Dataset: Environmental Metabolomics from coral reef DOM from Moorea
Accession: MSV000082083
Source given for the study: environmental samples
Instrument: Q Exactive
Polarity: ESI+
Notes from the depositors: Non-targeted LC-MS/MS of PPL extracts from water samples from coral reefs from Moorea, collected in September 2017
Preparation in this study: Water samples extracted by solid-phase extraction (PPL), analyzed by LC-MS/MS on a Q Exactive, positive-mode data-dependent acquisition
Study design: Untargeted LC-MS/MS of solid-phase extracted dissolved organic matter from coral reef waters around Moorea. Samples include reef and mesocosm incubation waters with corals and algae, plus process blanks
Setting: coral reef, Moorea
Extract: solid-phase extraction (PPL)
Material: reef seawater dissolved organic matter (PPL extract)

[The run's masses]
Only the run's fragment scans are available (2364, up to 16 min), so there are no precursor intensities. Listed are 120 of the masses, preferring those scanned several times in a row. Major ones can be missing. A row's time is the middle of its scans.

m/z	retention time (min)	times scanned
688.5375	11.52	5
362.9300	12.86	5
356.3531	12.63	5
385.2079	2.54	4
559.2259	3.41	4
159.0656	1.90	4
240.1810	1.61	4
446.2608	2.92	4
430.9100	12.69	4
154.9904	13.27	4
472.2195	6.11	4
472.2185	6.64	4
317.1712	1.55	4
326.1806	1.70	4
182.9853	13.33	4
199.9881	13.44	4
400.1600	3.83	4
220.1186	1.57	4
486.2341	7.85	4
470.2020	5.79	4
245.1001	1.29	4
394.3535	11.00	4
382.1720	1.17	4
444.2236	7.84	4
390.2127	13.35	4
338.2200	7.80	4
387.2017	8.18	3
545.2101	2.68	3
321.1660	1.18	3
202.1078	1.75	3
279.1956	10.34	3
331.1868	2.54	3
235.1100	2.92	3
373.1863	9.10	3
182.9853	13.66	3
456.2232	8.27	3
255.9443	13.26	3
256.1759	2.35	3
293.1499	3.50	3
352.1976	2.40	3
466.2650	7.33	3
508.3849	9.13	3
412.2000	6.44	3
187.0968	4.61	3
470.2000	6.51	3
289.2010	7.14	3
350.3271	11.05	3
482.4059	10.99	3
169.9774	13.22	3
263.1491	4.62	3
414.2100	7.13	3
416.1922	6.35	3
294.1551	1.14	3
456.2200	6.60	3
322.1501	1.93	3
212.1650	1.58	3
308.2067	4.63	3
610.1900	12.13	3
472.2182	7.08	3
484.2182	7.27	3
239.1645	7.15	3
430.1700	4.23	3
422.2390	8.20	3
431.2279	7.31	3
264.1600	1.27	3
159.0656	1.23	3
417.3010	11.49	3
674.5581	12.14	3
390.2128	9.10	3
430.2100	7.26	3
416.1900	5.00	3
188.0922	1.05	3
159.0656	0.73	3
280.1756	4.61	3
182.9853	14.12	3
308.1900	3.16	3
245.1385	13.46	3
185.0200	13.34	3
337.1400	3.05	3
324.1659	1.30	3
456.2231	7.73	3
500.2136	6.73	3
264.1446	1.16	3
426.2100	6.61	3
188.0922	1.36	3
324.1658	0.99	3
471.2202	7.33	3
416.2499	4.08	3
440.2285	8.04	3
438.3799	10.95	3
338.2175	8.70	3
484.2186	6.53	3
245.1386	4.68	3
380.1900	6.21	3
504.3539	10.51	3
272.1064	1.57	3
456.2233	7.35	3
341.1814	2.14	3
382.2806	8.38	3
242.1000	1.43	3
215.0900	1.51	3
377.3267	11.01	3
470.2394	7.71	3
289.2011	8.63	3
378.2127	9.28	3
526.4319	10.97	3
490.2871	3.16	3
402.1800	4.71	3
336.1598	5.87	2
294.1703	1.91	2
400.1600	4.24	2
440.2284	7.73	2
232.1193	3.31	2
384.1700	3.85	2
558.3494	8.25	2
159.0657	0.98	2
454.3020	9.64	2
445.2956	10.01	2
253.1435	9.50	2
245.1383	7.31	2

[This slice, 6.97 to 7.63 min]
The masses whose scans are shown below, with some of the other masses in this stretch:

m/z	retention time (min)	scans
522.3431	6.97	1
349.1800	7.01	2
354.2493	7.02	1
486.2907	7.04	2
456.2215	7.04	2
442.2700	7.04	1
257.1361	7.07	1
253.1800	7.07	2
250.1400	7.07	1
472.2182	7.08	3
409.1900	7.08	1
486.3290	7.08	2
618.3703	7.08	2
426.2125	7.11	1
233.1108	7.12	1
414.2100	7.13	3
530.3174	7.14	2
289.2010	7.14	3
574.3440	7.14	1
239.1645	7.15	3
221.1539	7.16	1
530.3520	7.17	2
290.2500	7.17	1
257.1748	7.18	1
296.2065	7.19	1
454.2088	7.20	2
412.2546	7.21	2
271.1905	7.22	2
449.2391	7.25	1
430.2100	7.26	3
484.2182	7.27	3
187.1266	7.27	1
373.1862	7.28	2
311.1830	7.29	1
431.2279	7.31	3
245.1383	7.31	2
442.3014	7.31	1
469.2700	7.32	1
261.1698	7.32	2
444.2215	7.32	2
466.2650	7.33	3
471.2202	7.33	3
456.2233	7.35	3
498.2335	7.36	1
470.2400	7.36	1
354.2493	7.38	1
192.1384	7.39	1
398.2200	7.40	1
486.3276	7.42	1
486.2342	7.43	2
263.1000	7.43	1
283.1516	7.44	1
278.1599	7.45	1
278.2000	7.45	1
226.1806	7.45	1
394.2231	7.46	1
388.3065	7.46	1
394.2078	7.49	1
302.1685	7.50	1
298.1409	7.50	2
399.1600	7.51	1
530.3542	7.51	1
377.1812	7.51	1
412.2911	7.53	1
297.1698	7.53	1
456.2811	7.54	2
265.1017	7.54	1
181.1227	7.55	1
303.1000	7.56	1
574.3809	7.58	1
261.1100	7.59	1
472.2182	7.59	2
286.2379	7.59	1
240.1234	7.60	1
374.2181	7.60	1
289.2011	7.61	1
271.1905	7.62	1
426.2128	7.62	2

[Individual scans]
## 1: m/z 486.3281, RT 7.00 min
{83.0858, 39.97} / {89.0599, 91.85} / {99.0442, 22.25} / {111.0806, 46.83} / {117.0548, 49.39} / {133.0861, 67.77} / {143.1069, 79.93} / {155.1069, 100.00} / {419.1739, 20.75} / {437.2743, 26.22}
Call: C22H48NO10+; most likely C22H44O10 as [M+NH4]+. No structure assigned. Confidence 0.96.
Fragment ions: 83.0858: C6H11+; 89.0599: C4H9O2+; 99.0442: C5H7O2+; 111.0806: C7H11O+; 117.0548: C5H9O3+; 133.0861: C6H13O3+; 143.1069: C8H15O2+; 155.1069: C9H15O2+; 437.2743: C21H41O9+

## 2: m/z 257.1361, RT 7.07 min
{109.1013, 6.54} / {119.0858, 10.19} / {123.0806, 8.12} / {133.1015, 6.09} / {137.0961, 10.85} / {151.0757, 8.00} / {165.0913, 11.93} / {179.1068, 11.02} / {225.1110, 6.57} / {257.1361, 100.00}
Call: Ion formula C11H22NaO5+; adduct and structure open. This ion alone may not settle the call. Confidence 0.95.
Fragment ions: 109.1013: C8H13+; 119.0858: C9H11+; 123.0806: C8H11O+; 133.1015: C10H13+; 137.0961: C9H13O+; 151.0757: C9H11O2+; 165.0913: C10H13O2+; 179.1068: C11H15O2+; 225.1110: C10H18NaO4+; 257.1361: C11H22NaO5+ precursor

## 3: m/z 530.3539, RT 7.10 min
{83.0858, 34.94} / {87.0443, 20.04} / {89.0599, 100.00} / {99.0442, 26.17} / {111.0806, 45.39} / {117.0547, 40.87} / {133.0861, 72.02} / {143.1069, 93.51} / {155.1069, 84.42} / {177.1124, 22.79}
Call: C24H52NO11+; most likely C24H48O11 as [M+NH4]+. No structure assigned. Confidence 0.94.
Fragment ions: 83.0858: C6H11+; 87.0443: C4H7O2+; 89.0599: C4H9O2+; 99.0442: C5H7O2+; 111.0806: C7H11O+; 117.0547: C5H9O3+; 133.0861: C6H13O3+; 143.1069: C8H15O2+; 155.1069: C9H15O2+; 177.1124: C8H17O4+

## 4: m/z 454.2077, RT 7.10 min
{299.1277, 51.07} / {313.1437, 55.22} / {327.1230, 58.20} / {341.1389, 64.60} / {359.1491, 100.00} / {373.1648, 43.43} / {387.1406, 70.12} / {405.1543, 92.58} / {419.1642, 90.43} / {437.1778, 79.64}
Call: C22H32NO9+; most likely C22H28O9 as [M+NH4]+. No structure assigned. Confidence 0.96.
Fragment ions: 313.1437: C19H21O4+; 327.1230: C19H19O5+; 341.1389: C20H21O5+; 359.1491: C20H23O6+; 373.1648: C21H25O6+; 405.1543: C21H25O8+

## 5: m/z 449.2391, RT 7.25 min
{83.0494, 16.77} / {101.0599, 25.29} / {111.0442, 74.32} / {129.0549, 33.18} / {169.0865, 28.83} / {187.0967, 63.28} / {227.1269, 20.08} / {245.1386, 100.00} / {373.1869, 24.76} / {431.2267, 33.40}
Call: C21H37O10+; most likely C21H36O10 as [M+H]+. No structure assigned. Confidence 0.91.
Fragment ions: 83.0494: C5H7O+; 101.0599: C5H9O2+; 111.0442: C6H7O2+; 129.0549: C6H9O3+; 169.0865: C9H13O3+; 187.0967: C9H15O4+; 245.1386: C12H21O5+; 373.1869: C18H29O8+

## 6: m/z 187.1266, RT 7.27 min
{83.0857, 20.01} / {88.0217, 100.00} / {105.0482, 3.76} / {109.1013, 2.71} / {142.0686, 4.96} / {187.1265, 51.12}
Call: Likely 3-cyclohexyl-1,1-dimethylthiourea, CN(C)C(=S)NC1CCCCC1 (C9H18N2S, [M+H]+). Confidence 0.75.
Fragment ions: 83.0857: C6H11+ (*C1CCCCC1); 88.0217: C3H6NS+; 142.0686: C7H12NS+; 187.1265: C9H19N2S+ precursor
Structure candidates for C9H18N2S [M+H]+, most likely first: 3-cyclohexyl-1,1-dimethylthiourea, CN(C)C(=S)NC1CCCCC1, p=0.75; other, p=0.25

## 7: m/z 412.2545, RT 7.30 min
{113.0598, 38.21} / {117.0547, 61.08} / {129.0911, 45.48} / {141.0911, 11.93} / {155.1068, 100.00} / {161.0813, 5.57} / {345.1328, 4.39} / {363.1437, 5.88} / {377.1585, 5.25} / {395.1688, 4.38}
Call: C18H38NO9+; most likely C18H34O9 as [M+NH4]+. No structure assigned. Confidence 0.88.
Fragment ions: 113.0598: C6H9O2+; 117.0547: C5H9O3+; 129.0911: C7H13O2+; 141.0911: C8H13O2+; 155.1068: C9H15O2+; 161.0813: C7H13O4+

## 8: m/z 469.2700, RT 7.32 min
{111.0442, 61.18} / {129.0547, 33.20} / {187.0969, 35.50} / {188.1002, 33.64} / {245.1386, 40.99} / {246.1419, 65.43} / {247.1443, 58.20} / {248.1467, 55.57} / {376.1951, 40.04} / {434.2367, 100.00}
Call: Low-mass fragments fit 129.0547 C6H9O3+, 111.0442 C6H7O2+.

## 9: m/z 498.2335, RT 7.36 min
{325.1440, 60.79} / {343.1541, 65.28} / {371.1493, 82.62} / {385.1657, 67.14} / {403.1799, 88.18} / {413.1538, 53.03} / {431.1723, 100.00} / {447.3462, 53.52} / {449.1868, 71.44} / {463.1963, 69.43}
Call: Tentative composition C24H36NO10+.

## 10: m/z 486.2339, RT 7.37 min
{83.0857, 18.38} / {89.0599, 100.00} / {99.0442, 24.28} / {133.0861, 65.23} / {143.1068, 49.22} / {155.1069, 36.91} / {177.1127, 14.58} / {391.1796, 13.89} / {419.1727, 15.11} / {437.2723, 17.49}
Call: C23H36NO10+; most likely C23H32O10 as [M+NH4]+. No structure assigned. Confidence 0.81.
Fragment ions: 83.0857: C6H11+; 89.0599: C4H9O2+; 99.0442: C5H7O2+; 133.0861: C6H13O3+; 143.1068: C8H15O2+; 155.1069: C9H15O2+; 177.1127: C8H17O4+

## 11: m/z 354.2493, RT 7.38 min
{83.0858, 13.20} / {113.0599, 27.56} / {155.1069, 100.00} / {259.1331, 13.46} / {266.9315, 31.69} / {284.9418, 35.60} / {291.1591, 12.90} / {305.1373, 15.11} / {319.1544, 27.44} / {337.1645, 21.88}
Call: Tentative composition C16H36NO7+. The call may need more than this one scan. Some main peaks are unassigned, so the spectrum may be mixed.

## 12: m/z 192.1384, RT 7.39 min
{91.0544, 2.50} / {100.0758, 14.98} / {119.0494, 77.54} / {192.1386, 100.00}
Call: Tentatively DEET, CCN(CC)C(=O)c1cccc(C)c1 (C12H17NO, [M+H]+). Confidence 0.52. Class: Benzene and substituted derivatives.
Fragment ions: 100.0758: C5H10NO+; 119.0494: C8H7O+; 192.1386: C12H18NO+ precursor
Structure candidates for C12H17NO [M+H]+, most likely first: DEET, CCN(CC)C(=O)c1cccc(C)c1, p=0.52; other, p=0.48

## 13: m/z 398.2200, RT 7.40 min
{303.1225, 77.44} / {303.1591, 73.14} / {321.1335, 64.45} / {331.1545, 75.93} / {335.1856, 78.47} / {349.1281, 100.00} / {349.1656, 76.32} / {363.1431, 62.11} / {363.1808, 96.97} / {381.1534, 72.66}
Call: Not annotated.

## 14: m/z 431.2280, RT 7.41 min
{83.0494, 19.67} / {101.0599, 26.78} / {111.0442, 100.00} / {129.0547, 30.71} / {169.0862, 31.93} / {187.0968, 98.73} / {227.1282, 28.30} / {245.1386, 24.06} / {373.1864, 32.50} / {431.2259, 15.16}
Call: Comes out with scan 5, and together they fit one molecule, C21H36O10, as [M+H]+ there and [M+H-H2O]+ here. So this ion is probably C21H35O9+.
Fragment ions: 83.0494: C5H7O+; 101.0599: C5H9O2+; 111.0442: C6H7O2+; 129.0547: C6H9O3+; 169.0862: C9H13O3+; 187.0968: C9H15O4+; 227.1282: C12H19O4+; 245.1386: C12H21O5+; 373.1864: C18H29O8+; 431.2259: C21H35O9+ precursor

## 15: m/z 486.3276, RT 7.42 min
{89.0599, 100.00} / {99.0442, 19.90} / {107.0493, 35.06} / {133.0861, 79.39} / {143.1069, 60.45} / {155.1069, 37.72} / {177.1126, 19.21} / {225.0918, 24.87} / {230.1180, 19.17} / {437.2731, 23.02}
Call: Tentative composition C22H48NO10+. Confidence 0.79.
Fragment ions: 89.0599: C4H9O2+; 99.0442: C5H7O2+; 107.0493: C7H7O+; 133.0861: C6H13O3+; 143.1069: C8H15O2+; 155.1069: C9H15O2+; 177.1126: C8H17O4+; 225.0918: C15H13O2+; 230.1180: C14H16NO2+

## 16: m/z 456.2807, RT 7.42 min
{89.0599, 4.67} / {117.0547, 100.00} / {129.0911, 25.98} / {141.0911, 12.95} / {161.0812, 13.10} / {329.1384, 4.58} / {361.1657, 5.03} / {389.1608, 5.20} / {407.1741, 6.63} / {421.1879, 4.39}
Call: C20H42NO10+; most likely C20H38O10 as [M+NH4]+. No structure assigned. A better scan would help confirm this. Confidence 0.90.
Fragment ions: 89.0599: C4H9O2+; 117.0547: C5H9O3+; 129.0911: C7H13O2+; 141.0911: C8H13O2+; 161.0812: C7H13O4+

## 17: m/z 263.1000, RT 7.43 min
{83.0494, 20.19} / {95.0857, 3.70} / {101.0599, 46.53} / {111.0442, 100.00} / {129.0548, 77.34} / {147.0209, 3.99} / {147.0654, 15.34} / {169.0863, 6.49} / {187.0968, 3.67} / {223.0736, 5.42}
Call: Low-mass fragments fit 169.0863 C9H13O3+, 147.0654 C6H11O4+, 129.0548 C6H9O3+, 111.0442 C6H7O2+, 101.0599 C5H9O2+, 83.0494 C5H7O+.

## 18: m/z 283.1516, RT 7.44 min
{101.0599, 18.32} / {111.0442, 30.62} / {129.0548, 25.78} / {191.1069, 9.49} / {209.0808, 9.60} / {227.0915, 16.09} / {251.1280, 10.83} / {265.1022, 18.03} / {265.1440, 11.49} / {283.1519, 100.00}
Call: Low-mass fragments fit 129.0548 C6H9O3+, 101.0599 C5H9O2+.

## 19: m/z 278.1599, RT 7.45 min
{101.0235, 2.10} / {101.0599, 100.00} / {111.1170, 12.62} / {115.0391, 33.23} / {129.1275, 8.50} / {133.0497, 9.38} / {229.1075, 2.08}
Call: Level 4: C12H24NO6+.
Fragment ions: 101.0599: C5H9O2+; 111.1170: C8H15+; 115.0391: C5H7O3+; 129.1275: C8H17O+; 133.0497: C5H9O4+

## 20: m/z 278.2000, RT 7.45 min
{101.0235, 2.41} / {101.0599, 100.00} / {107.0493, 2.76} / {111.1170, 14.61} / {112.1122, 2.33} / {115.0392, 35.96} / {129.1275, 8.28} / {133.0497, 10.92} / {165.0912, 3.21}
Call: Low-mass fragments fit 129.1275 C8H17O+, 111.1170 C8H15+.

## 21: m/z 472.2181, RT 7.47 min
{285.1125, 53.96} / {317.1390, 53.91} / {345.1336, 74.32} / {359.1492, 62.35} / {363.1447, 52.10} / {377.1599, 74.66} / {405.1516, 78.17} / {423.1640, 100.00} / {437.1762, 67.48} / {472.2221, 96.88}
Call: Unassigned.

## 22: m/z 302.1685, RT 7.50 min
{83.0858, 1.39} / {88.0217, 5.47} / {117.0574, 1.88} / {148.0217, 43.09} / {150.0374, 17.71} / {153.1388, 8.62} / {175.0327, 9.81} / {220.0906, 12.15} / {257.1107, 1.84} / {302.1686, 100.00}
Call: Tentative formulas, best first: C17H24N3S+ 0.81. If right, neutral C17H23N3S, [M+H]+. If C17H24N3S+: fragments: 257.1107 C15H17N2S+, 220.0906 C11H14N3S+, 175.0327 C9H7N2S+, 153.1388 C9H17N2+, 150.0374 C8H8NS+, 148.0217 C8H6NS+, 88.0217 C3H6NS+.

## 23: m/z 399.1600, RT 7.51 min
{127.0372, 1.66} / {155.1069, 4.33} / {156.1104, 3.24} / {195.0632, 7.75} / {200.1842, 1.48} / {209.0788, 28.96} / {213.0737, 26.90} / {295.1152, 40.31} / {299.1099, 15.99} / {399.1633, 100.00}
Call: Low-mass fragments fit 155.1069 C9H15O2+.

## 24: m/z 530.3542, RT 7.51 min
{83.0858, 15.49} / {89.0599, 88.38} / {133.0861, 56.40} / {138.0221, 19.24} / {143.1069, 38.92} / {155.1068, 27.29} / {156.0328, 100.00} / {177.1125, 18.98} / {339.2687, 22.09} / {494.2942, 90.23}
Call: Tentative composition C24H52NO11+. The call may need more than this one scan. Confidence 0.63.
Fragment ions: 83.0858: C6H11+; 89.0599: C4H9O2+; 133.0861: C6H13O3+; 143.1069: C8H15O2+; 155.1068: C9H15O2+; 177.1125: C8H17O4+

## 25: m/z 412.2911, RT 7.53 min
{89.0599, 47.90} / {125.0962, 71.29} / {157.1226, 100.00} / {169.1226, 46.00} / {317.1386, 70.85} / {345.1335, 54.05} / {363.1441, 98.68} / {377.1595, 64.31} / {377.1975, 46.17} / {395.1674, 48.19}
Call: Ion formula C19H42NO8+; adduct and structure open. A better scan would help confirm this. Some main peaks are unassigned, so the spectrum may be mixed.

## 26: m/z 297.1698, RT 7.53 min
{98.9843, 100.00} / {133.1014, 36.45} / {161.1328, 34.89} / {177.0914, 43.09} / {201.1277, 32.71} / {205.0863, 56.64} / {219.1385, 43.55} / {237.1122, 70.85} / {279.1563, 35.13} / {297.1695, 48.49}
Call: C16H25O5+; most likely C16H24O5 as [M+H]+. No structure assigned. Confidence 0.86.
Fragment ions: 133.1014: C10H13+; 161.1328: C12H17+; 177.0914: C11H13O2+; 201.1277: C14H17O+; 219.1385: C14H19O2+; 237.1122: C13H17O4+; 297.1695: C16H25O5+ precursor

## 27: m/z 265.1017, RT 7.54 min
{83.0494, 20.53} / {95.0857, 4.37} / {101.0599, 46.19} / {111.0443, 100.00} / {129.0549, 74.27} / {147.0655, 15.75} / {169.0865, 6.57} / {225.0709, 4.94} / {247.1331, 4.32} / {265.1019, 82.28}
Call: Low-mass fragments fit 147.0655 C6H11O4+, 129.0549 C6H9O3+, 111.0443 C6H7O2+, 101.0599 C5H9O2+, 83.0494 C5H7O+.

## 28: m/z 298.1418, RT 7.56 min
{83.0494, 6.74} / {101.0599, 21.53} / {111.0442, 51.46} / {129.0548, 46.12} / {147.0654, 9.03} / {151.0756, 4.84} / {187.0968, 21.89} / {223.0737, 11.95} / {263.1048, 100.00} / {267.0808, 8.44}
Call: Tentative composition C16H21NNaO3+. This ion alone may not settle the call. Confidence 0.89.
Fragment ions: 83.0494: C5H7O+; 101.0599: C5H9O2+; 111.0442: C6H7O2+; 129.0548: C6H9O3+; 151.0756: C9H11O2+; 187.0968: C10H14NNaO+•; 223.0737: C13H12NaO2+

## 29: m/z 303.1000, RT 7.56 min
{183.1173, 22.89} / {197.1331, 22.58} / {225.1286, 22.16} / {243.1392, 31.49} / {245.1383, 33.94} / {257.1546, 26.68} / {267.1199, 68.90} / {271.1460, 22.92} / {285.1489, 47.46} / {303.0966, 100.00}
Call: No confident match or formula.

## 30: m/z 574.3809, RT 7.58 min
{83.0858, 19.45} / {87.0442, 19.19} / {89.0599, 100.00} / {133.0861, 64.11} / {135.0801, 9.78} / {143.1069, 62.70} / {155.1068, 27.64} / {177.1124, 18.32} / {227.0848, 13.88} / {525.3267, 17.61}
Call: Tentative composition C26H56NO12+. Confidence 0.57.
Fragment ions: 83.0858: C6H11+; 87.0442: C4H7O2+; 89.0599: C4H9O2+; 133.0861: C6H13O3+; 135.0801: C9H11O+; 143.1069: C8H15O2+; 155.1068: C9H15O2+; 177.1124: C8H17O4+; 525.3267: C25H49O11+

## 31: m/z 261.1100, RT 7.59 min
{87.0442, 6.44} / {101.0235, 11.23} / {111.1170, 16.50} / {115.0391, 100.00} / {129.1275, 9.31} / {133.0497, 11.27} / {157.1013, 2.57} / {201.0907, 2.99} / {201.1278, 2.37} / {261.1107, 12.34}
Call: C13H18NaO4+; most likely C13H18O4 as [M+Na]+. No structure assigned. A better scan would help confirm this. Confidence 0.78.
Fragment ions: 87.0442: C4H7O2+; 101.0235: C4H5O3+; 111.1170: C8H15+; 115.0391: C5H7O3+; 133.0497: C5H9O4+; 261.1107: C13H18NaO4+ precursor

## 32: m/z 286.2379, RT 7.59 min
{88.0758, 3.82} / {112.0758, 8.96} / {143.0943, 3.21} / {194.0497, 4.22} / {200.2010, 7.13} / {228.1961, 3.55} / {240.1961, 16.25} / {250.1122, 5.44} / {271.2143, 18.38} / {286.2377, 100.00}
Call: Tentative composition C16H32NO3+. Confidence 0.75.
Fragment ions: 88.0758: C4H10NO+; 112.0758: C6H10NO+; 200.2010: C12H26NO+; 228.1961: C13H26NO2+; 240.1961: C14H26NO2+; 286.2377: C16H32NO3+ precursor

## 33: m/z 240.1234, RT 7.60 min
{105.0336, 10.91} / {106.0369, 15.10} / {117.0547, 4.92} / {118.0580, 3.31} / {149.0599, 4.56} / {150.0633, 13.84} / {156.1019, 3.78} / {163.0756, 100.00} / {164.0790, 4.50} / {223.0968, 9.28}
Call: C12H18NO4+; most likely C12H14O4 as [M+NH4]+. No structure assigned. Confidence 0.98.
Fragment ions: 105.0336: C7H5O+; 117.0547: C5H9O3+; 149.0599: C9H9O2+; 163.0756: C10H11O2+; 223.0968: C12H15O4+
Structure candidates for C12H14O4 [M+NH4]+, most likely first: dimethyl 2-methyl-2-phenylpropanedioate, COC(=O)C(C)(C(=O)OC)c1ccccc1, p=0.11; other, p=0.89

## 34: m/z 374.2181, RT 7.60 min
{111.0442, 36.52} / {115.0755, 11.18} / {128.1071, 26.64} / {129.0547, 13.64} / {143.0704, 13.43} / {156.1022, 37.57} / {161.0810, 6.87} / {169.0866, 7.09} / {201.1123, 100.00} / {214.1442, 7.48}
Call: Tentative composition C18H32NO7+. Confidence 0.84.
Fragment ions: 111.0442: C6H7O2+; 115.0755: C6H11O2+; 128.1071: C7H14NO+; 129.0547: C6H9O3+; 143.0704: C7H11O3+; 156.1022: C8H14NO2+; 161.0810: C7H13O4+; 169.0866: C9H13O3+; 201.1123: C10H17O4+; 214.1442: C11H20NO3+

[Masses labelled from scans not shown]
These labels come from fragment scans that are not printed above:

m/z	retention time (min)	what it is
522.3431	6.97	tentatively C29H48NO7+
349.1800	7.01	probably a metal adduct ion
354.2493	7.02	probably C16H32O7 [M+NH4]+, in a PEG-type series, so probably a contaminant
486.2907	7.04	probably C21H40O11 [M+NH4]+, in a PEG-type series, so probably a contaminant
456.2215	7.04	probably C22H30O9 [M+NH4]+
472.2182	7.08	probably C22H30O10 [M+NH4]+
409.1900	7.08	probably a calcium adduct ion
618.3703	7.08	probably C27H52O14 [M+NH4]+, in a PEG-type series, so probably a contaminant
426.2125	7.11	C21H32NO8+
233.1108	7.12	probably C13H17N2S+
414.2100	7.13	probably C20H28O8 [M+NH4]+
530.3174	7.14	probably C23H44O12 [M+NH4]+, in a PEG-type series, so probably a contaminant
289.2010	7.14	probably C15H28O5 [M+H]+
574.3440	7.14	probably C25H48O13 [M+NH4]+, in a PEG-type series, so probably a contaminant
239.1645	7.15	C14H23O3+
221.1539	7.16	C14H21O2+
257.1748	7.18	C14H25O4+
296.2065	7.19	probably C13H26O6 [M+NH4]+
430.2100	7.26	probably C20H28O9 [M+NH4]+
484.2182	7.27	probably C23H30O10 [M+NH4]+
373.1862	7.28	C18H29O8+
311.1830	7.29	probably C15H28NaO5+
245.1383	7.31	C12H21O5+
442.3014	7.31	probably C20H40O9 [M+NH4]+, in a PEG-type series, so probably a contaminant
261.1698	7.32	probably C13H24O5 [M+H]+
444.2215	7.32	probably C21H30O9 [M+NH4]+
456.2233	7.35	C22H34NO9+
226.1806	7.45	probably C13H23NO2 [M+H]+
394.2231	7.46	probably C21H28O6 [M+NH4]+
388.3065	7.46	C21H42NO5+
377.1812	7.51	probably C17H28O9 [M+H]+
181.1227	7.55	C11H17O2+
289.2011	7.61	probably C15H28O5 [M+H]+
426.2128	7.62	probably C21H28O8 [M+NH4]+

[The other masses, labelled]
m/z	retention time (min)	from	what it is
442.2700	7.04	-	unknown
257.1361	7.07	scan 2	probably C11H22NaO5+
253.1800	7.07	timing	probably [M+H-2H2O]+ of the molecule that gives 289.2010 (C15H28O5)
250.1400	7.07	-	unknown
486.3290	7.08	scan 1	probably C22H44O10 [M+NH4]+, in a PEG-type series, so probably a contaminant
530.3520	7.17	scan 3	probably C24H48O11 [M+NH4]+, in a PEG-type series, so probably a contaminant
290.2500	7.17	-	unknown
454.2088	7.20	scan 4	probably C22H28O9 [M+NH4]+
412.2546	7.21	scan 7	probably C18H34O9 [M+NH4]+
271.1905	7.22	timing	probably [M+H-H2O]+ of the molecule that gives 289.2010 (C15H28O5)
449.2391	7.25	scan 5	probably C21H36O10 [M+H]+
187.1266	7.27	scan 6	likely 3-cyclohexyl-1,1-dimethylthiourea, C9H18N2S [M+H]+
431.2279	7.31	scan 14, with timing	probably [M+H-H2O]+ of the molecule that gives 449.2391 (C21H36O10)
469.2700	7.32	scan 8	unknown
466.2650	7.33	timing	probably [M+NH4]+ of the molecule that gives 449.2391 (C21H36O10)
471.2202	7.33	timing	probably [M+Na]+ of the molecule that gives 449.2391 (C21H36O10)
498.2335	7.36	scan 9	tentatively C24H36NO10+
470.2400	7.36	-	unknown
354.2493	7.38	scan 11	tentatively C16H36NO7+ (the spectrum may be mixed), in a PEG-type series, so probably a contaminant
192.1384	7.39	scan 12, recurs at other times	tentatively DEET, C12H17NO [M+H]+ (perhaps background, or a peak's tail)
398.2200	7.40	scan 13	unknown
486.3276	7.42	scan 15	tentatively C22H48NO10+, in a PEG-type series, so probably a contaminant
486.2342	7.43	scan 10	probably C23H32O10 [M+NH4]+
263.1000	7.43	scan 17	unknown
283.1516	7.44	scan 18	unknown
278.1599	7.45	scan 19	C12H24NO6+
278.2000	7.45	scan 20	unknown
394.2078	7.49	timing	probably [M+NH4]+ of the molecule that gives 377.1812 (C17H28O9)
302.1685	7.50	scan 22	unknown
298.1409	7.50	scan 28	tentatively C16H21NNaO3+
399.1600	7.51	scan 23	unknown
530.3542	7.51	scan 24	tentatively C24H52NO11+, in a PEG-type series, so probably a contaminant
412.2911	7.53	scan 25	probably C19H42NO8+ (the spectrum may be mixed)
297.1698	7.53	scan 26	probably C16H24O5 [M+H]+
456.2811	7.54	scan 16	probably C20H38O10 [M+NH4]+
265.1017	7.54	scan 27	unknown
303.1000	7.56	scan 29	unknown
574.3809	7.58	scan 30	tentatively C26H56NO12+, in a PEG-type series, so probably a contaminant
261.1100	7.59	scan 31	probably C13H18O4 [M+Na]+
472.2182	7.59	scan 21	unknown
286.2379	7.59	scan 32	tentatively C16H32NO3+
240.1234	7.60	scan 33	probably C12H14O4 [M+NH4]+
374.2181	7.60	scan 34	tentatively C18H32NO7+
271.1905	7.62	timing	probably [M+H-H2O]+ of the molecule that gives 289.2011 (C15H28O5)

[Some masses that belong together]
- At 7.14 min, 3 masses probably come from one molecule, C15H28O5: 289.2010 [M+H]+, 271.1905 [M+H-H2O]+ and 253.1800 [M+H-2H2O]+.
- At 7.25 min, 4 masses probably come from one molecule, C21H36O10: 449.2391 [M+H]+, 471.2202 [M+Na]+, 466.2650 [M+NH4]+ and 431.2279 [M+H-H2O]+.
- At 7.51 min, 2 masses probably come from one molecule, C17H28O9: 377.1812 [M+H]+ and 394.2078 [M+NH4]+.
- At 7.61 min, 2 masses probably come from one molecule, C15H28O5: 289.2011 [M+H]+ and 271.1905 [M+H-H2O]+.